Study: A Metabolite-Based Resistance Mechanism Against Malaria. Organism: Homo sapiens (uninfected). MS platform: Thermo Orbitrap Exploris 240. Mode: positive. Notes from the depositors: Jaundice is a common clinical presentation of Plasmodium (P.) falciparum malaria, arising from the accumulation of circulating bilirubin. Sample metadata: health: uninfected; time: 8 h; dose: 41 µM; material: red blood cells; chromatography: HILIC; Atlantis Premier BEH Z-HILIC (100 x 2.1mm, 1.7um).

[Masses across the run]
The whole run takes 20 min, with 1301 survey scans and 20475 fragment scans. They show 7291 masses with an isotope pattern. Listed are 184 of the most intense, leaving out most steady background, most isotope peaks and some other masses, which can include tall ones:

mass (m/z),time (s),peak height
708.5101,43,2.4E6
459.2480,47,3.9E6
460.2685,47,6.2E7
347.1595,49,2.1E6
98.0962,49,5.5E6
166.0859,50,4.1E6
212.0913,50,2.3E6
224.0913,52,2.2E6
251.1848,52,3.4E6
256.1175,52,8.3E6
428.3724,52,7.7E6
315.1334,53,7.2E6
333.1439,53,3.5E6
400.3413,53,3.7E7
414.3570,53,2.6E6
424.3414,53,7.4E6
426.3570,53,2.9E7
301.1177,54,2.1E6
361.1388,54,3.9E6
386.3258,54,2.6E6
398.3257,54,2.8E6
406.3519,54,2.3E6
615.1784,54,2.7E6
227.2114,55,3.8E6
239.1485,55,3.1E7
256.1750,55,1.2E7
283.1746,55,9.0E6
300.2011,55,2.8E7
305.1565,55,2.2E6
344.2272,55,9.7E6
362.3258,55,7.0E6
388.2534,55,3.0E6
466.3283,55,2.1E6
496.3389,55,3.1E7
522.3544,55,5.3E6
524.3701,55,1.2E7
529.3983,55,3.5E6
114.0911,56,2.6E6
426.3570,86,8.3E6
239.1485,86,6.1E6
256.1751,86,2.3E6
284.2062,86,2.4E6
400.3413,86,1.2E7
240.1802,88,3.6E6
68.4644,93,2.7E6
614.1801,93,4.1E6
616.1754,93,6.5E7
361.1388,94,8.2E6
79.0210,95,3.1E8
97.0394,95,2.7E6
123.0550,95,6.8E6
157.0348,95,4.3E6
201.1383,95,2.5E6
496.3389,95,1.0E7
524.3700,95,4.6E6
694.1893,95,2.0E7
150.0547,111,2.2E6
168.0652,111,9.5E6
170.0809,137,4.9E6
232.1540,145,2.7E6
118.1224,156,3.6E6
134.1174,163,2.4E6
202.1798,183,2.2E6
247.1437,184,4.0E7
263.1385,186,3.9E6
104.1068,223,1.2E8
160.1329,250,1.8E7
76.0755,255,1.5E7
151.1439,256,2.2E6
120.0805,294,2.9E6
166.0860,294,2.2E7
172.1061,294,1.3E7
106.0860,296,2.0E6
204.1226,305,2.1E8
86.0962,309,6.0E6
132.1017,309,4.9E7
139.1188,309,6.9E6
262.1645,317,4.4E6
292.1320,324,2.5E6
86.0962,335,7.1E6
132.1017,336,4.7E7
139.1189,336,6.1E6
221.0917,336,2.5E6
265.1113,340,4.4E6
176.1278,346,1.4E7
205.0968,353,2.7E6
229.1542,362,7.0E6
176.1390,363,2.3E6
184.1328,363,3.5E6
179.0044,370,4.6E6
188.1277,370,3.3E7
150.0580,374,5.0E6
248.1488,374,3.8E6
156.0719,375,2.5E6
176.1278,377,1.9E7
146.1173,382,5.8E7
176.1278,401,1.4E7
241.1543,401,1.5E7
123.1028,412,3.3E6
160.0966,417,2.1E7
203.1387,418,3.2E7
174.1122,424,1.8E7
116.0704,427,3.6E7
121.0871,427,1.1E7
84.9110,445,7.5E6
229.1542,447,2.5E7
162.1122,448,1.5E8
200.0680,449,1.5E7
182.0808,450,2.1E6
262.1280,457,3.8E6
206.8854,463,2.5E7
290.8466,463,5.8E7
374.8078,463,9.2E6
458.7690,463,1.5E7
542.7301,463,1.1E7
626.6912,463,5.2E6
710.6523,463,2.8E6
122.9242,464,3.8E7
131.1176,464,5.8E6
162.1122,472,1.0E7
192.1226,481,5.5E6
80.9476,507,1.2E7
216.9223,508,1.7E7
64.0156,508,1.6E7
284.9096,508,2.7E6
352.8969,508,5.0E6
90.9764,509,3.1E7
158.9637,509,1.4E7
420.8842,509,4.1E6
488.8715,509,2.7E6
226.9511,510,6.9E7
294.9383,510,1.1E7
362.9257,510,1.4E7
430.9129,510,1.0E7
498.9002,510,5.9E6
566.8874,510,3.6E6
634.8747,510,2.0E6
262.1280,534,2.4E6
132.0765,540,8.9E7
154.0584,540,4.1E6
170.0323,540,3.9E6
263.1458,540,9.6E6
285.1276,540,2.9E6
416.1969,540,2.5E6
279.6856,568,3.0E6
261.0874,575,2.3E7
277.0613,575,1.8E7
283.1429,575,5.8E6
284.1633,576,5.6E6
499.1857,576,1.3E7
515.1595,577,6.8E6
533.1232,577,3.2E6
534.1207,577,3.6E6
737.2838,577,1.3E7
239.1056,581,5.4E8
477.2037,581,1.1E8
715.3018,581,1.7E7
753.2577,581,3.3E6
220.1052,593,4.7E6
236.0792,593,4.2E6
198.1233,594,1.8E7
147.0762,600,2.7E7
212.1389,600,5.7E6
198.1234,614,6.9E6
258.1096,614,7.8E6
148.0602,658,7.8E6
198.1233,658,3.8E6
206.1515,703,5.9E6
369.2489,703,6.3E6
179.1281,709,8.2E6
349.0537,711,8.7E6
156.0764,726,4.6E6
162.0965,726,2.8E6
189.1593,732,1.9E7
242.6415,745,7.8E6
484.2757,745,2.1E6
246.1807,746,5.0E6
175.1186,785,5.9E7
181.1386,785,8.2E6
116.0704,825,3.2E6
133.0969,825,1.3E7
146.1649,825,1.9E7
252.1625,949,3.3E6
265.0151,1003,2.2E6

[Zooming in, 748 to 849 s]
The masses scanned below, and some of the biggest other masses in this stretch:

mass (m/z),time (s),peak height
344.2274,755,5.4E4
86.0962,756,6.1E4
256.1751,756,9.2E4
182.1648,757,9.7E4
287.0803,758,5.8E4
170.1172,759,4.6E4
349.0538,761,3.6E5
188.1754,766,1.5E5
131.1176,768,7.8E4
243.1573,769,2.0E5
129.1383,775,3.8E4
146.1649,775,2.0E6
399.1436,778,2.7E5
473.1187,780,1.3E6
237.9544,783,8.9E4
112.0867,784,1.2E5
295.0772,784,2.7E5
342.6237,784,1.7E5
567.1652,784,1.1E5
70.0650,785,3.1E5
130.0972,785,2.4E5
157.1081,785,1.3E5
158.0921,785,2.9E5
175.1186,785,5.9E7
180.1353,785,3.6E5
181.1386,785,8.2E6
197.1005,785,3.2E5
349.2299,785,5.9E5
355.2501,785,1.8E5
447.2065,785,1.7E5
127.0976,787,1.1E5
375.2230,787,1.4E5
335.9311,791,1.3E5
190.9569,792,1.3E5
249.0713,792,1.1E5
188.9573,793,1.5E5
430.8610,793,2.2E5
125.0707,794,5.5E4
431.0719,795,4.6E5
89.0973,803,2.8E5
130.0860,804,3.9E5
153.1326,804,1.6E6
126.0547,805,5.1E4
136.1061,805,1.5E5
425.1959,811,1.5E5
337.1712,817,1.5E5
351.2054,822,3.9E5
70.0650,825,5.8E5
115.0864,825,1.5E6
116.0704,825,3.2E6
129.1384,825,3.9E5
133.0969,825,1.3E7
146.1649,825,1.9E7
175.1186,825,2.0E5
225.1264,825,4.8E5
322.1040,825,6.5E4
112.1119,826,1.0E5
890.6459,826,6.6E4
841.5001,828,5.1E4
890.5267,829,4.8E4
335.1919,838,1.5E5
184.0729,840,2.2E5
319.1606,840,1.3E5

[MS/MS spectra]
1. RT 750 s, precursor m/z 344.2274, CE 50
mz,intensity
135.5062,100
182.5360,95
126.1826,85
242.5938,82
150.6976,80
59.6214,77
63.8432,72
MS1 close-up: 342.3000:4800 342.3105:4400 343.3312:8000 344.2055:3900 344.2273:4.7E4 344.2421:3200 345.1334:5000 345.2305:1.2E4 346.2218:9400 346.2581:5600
Best ion formula, uncertain: C14H34NO8+. This scan alone may not settle the call. Some main peaks are unassigned, so the spectrum may be mixed.

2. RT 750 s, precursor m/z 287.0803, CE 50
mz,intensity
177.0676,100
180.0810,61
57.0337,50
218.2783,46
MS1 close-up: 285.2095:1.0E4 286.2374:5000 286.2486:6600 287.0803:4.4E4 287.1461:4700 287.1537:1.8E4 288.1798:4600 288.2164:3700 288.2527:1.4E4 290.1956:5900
Tentatively CCC1(COP(C)(=O)OC)COP(C)(=O)OC1 (C9H20O6P2, [M+H]+). This scan alone may not settle the call.
Assigned peaks:
57.0337 C3H5O+
177.0676 C7H14O3P+
Chance of each structure for C9H20O6P2 [M+H]+:
CCC1(COP(C)(=O)OC)COP(C)(=O)OC1: 66%
other: 34%

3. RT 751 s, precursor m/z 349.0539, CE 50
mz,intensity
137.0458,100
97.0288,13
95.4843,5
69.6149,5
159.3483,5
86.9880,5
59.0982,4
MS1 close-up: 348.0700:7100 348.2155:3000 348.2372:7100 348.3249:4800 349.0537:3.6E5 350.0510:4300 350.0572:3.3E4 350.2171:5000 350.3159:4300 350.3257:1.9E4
Tentatively Inosine-5'-monophosphate, O=c1nc[nH]c2c1ncn2C1OC(COP(=O)(O)O)C(O)C1O (C10H13N4O8P, [M+H]+).
Assigned peaks:
97.0288 C5H5O2+
137.0458 C5H5N4O+
Chance of each structure for C10H13N4O8P [M+H]+:
Inosine-5'-monophosphate, O=c1nc[nH]c2c1ncn2C1OC(COP(=O)(O)O)C(O)C1O: 58%
Inosine 2'-phosphate, O=c1nc[nH]c2c1ncn2C1OC(CO)C(O)C1OP(=O)(O)O: 6%
O=P(O)(O)OCC1OC(n2cnc3nc(O)ncc32)C(O)C1O: 6%
inosine 3'-monophosphate, O=P(O)(O)OC1C(CO)OC(n2cnc3c(O)ncnc32)C1O: 6%
other: 24%

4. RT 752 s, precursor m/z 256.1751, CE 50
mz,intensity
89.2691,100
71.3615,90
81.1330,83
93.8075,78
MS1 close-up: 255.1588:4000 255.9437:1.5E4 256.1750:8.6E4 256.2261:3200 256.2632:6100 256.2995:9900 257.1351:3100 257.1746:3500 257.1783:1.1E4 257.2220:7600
Composition C10H26NO6+; not identified further. This ion alone may not settle the call. Some main peaks are unassigned, so the spectrum may be mixed.

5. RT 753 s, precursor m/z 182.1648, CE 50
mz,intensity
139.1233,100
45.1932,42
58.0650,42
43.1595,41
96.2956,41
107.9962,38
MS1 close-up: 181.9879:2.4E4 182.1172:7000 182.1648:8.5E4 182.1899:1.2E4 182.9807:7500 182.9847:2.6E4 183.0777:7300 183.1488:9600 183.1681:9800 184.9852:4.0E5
C10H20N3+; most likely C10H19N3 as [M+H]+. No structure assigned. Some main peaks are unassigned, so the spectrum may be mixed.

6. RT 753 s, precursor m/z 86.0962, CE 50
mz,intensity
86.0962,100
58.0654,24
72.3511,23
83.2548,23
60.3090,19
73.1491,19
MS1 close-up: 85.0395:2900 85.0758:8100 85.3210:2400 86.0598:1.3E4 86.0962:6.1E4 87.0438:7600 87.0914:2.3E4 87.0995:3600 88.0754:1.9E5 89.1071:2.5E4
Composition C5H12N+; not identified further. This scan alone may not settle the call.

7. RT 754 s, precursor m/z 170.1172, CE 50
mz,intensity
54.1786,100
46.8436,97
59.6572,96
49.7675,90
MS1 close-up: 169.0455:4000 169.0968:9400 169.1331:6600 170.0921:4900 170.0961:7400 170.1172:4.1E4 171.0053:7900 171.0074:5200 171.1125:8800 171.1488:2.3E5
Composition C9H16NO2+; not identified further. This scan alone may not settle the call. Some main peaks are unassigned, so the spectrum may be mixed.

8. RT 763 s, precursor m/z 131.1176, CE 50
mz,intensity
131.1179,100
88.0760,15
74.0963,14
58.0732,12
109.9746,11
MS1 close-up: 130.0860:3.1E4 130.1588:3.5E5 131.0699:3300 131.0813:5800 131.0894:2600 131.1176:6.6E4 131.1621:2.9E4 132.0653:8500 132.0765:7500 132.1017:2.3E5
C6H15N2O+; most likely C6H14N2O as [M+H]+. No structure assigned.
Assigned peaks:
74.0963 C4H12N+
88.0760 C4H10NO+
131.1179 precursor
Chance of each structure for C6H14N2O [M+H]+:
2-[2-aminoprop-2-enyl(methyl)amino]ethanol, C=C(N)CN(C)CCO: 10%
3-amino-N,2-dimethylbutanamide, CNC(=O)C(C)C(C)N: 3%
other: 87%

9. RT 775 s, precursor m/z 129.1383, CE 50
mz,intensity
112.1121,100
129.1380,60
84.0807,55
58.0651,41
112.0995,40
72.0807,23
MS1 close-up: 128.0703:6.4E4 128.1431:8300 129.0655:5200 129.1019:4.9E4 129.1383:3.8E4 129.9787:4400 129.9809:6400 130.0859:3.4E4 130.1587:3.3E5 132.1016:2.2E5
C7H17N2+; most likely C7H16N2 as [M+H]+. No structure assigned.
Assigned peaks:
58.0651 C3H8N+
72.0807 C4H10N+
84.0807 C5H10N+
112.1121 C7H14N+
129.1380 precursor
Chance of each structure for C7H16N2 [M+H]+:
3-pyrrolidin-1-ylpropan-1-amine, NCCCN1CCCC1: 11%
other: 89%

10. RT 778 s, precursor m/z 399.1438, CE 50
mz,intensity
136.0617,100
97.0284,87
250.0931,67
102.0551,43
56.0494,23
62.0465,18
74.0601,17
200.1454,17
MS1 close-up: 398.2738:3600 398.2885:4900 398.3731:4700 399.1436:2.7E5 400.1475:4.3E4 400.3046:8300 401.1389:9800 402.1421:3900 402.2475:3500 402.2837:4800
Putatively S-adenosyl-L-methionine (C15H22N6O5S, [M+H]+): C[S+](CCC(N)C(=O)[O-])CC1OC(n2cnc3c(N)ncnc32)C(O)C1O Stereochemistry is not determined. Belongs to 5-deoxyribonucleosides.
Assigned peaks:
56.0494 C3H6N+
74.0601 C3H8NO+
97.0284 C5H5O2+
102.0551 C4H8NO2+
136.0617 C5H6N5+ protonated adenine
250.0931 C10H12N5O3+ (*CC1OC(n2cnc3c(N)ncnc32)C(O)C1O)

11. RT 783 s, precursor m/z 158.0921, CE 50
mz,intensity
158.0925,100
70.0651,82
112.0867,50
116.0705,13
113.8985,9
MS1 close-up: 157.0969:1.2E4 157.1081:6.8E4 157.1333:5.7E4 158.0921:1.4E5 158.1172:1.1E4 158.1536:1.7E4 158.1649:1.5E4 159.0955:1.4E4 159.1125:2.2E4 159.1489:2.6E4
C6H12N3O2+; most likely C6H11N3O2 as [M+H]+. No structure assigned. Likely class: Carboxylic acids and derivatives.
Assigned peaks:
70.0651 C4H8N+
112.0867 C5H10N3+
116.0705 C5H10NO2+
158.0925 precursor
Chance of each structure for C6H11N3O2 [M+H]+:
2-amino-5-(cyanoamino)pentanoic acid, N#CNCCCC(N)C(=O)O: 30%
NC1=NCCCC(C(=O)O)N1: 23%
2-amino-2-(propyliminomethylimino)acetic acid, CCCN=CN=C(N)C(=O)O: 4%
other: 43%

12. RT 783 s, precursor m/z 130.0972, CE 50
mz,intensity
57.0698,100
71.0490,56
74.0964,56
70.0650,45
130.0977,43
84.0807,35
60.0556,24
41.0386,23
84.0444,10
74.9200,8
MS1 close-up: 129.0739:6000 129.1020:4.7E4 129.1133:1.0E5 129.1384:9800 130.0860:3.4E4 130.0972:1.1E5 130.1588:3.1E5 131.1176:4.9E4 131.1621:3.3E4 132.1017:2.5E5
Composition C5H12N3O+; not identified further. May be an in-source fragment.
Assigned peaks:
41.0386 C3H5+
57.0698 C4H9+
70.0650 C4H8N+
71.0490 C4H7O+
74.0964 C4H12N+
84.0444 C4H6NO+
130.0977 precursor

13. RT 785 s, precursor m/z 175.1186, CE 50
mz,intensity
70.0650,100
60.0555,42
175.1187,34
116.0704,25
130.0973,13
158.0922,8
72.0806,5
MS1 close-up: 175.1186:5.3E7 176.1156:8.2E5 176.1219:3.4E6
[M+H]+ of Arginine (C6H14N4O2); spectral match. N=C(N)NCCCC(N)C(=O)O. Compound class: Organic acids and derivatives / Carboxylic acids and derivatives.
Assigned peaks:
70.0650 C4H8N+
72.0806 C4H10N+
116.0704 C5H10NO2+ (*CCCC(N)C(=O)O)
130.0973 C5H12N3O+
158.0922 C6H12N3O2+
175.1187 precursor

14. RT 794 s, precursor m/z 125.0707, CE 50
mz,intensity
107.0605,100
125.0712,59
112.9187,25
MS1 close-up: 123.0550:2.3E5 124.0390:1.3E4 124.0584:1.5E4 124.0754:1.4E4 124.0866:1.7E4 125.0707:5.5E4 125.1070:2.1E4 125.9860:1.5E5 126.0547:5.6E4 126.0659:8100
C6H9N2O+; most likely C6H8N2O as [M+H]+. No structure assigned. This scan alone may not settle the call.
Assigned peaks:
107.0605 C6H7N2+
125.0712 precursor
Chance of each structure for C6H8N2O [M+H]+:
2,4-diaminophenol, Nc1ccc(O)c(N)c1: 35%
4-aminopyridine-3-methanol, Nc1ccncc1CO: 3%
other: 62%

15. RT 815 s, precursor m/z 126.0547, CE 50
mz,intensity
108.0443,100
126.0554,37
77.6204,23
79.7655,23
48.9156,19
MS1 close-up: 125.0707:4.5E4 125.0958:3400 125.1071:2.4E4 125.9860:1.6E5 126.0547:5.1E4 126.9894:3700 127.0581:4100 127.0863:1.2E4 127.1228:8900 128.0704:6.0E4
Composition C6H8NO2+; not identified further. This scan alone may not settle the call. The spectrum may be mixed.
Assigned peaks:
108.0443 C6H6NO+
126.0554 precursor

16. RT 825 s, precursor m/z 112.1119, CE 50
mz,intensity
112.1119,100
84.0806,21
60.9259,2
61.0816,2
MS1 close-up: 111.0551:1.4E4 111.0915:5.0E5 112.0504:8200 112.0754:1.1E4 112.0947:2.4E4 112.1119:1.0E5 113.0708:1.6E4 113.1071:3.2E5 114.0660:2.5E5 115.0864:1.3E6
Composition C7H14N+; not identified further. May be an in-source fragment.
Assigned peaks:
84.0806 C5H10N+
112.1119 precursor

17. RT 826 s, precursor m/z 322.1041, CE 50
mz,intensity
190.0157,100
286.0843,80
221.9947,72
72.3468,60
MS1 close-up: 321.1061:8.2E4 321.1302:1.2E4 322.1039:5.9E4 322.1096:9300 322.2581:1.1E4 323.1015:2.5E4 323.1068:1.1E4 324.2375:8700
Best ion formula, uncertain: C17H17NNaO4+. Some main peaks are unassigned, so the spectrum may be mixed.

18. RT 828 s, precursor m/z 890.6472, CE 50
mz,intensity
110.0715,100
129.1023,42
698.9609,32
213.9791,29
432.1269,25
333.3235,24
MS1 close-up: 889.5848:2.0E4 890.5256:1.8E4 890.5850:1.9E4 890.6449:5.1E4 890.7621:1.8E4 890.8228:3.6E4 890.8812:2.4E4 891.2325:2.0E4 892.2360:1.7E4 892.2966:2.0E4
Not annotated. The spectrum may be mixed.

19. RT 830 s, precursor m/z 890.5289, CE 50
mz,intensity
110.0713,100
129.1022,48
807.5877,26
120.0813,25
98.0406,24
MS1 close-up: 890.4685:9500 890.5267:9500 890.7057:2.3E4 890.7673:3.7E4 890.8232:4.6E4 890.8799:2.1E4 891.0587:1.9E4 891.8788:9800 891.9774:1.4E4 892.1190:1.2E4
No annotation. The spectrum may be mixed.

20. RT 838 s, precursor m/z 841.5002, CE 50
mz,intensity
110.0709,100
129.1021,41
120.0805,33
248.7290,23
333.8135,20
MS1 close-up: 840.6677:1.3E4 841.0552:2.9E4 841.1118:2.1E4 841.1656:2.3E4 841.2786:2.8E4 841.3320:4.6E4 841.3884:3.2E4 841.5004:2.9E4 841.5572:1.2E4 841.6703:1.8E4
Not annotated. The spectrum may be mixed.

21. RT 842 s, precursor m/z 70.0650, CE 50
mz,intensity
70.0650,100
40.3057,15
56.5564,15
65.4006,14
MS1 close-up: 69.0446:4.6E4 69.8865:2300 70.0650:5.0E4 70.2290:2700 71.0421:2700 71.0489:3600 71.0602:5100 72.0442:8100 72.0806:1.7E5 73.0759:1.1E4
Composition C4H8N+; not identified further. This ion alone may not settle the call.

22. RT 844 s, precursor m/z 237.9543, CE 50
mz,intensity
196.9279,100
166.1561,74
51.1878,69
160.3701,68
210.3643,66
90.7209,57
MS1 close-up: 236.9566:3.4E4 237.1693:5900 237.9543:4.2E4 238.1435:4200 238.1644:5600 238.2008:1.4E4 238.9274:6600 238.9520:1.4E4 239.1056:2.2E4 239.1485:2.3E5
Likely inorganic or metal-containing ion. This scan alone may not settle the call.

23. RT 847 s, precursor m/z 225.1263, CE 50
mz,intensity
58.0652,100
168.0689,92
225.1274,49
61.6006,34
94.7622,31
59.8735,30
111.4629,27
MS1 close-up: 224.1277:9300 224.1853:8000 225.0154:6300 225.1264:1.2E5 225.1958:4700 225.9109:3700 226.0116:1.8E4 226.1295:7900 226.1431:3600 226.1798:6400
Composition C8H21N2O3S+; not identified further.
Assigned peaks:
58.0652 C3H8N+
168.0689 C5H14NO3S+
225.1274 precursor

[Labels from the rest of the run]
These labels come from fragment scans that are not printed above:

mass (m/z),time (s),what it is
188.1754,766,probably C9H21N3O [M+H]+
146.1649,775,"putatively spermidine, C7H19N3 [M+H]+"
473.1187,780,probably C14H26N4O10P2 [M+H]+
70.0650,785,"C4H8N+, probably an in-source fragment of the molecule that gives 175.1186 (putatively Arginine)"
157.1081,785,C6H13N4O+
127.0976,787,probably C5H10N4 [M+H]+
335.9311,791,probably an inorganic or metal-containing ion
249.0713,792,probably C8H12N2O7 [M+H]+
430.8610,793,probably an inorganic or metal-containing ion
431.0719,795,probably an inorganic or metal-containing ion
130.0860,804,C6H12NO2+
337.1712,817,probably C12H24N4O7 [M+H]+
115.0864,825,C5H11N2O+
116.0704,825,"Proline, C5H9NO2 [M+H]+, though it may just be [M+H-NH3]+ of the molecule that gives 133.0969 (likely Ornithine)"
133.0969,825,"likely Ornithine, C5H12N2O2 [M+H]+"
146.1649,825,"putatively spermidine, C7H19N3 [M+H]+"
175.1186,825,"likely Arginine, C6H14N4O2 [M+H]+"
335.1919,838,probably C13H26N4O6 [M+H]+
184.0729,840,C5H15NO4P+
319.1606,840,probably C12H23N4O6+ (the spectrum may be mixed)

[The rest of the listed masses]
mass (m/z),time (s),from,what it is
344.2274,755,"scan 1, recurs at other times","tentatively C14H34NO8+ (the spectrum may be mixed) (perhaps background, or a peak's tail)"
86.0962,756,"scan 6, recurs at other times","probably C5H12N+ (perhaps background, or a peak's tail)"
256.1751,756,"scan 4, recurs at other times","probably C10H26NO6+ (the spectrum may be mixed) (perhaps background, or a peak's tail)"
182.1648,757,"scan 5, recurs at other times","probably C10H19N3 [M+H]+ (the spectrum may be mixed) (perhaps background, or a peak's tail)"
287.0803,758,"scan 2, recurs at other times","tentatively CCC1(COP(C)(=O)OC)COP(C)(=O)OC1, C9H20O6P2 [M+H]+, usually a lab contaminant (perhaps background, or a peak's tail)"
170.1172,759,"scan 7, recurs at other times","probably C9H16NO2+ (the spectrum may be mixed) (perhaps background, or a peak's tail)"
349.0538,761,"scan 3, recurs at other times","tentatively Inosine-5'-monophosphate, C10H13N4O8P [M+H]+ (perhaps background, or a peak's tail)"
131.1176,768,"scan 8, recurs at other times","probably C6H14N2O [M+H]+ (perhaps background, or a peak's tail)"
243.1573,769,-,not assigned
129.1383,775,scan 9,probably C7H16N2 [M+H]+
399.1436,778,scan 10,"putatively S-adenosyl-L-methionine, C15H22N6O5S [M+H]+"
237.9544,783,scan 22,probably an inorganic or metal-containing ion
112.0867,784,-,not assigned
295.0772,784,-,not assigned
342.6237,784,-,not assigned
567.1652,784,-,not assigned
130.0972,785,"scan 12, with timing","C5H12N3O+, probably an in-source fragment of the molecule that gives 175.1186 (putatively Arginine)"
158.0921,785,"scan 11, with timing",probably [M+H-NH3]+ of the molecule that gives 175.1186 (putatively Arginine)
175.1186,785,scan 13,"putatively Arginine, C6H14N4O2 [M+H]+"
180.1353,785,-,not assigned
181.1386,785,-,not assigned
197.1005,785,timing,probably [M+Na]+ of the molecule that gives 175.1186 (putatively Arginine)
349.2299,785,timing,probably [2M+H]+ of the molecule that gives 175.1186 (putatively Arginine)
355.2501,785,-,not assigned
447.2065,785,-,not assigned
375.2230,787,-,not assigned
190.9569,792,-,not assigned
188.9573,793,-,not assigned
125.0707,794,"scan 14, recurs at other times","probably C6H8N2O [M+H]+ (perhaps background, or a peak's tail)"
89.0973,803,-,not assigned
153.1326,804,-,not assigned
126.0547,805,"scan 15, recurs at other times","probably C6H8NO2+ (the spectrum may be mixed) (perhaps background, or a peak's tail)"
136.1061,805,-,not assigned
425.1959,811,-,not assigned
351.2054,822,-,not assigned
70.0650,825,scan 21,probably C4H8N+
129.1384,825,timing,probably [M+H-NH3]+ of the molecule that gives 146.1649 (putatively spermidine)
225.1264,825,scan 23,C8H21N2O3S+
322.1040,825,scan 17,tentatively C17H17NNaO4+ (the spectrum may be mixed)
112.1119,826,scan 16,C7H14N+
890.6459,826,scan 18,not assigned
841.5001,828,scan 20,not assigned
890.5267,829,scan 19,not assigned

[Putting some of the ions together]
- At 785 s, 6 masses probably come from one molecule, putatively Arginine (C6H14N4O2): 175.1186 [M+H]+, 197.1005 [M+Na]+, 349.2299 [2M+H]+, 158.0921 [M+H-NH3]+, 70.0650 fragment and 130.0972 fragment.
- At 825 s, 2 masses probably come from one molecule, putatively spermidine (C7H19N3): 146.1649 [M+H]+ and 129.1384 [M+H-NH3]+.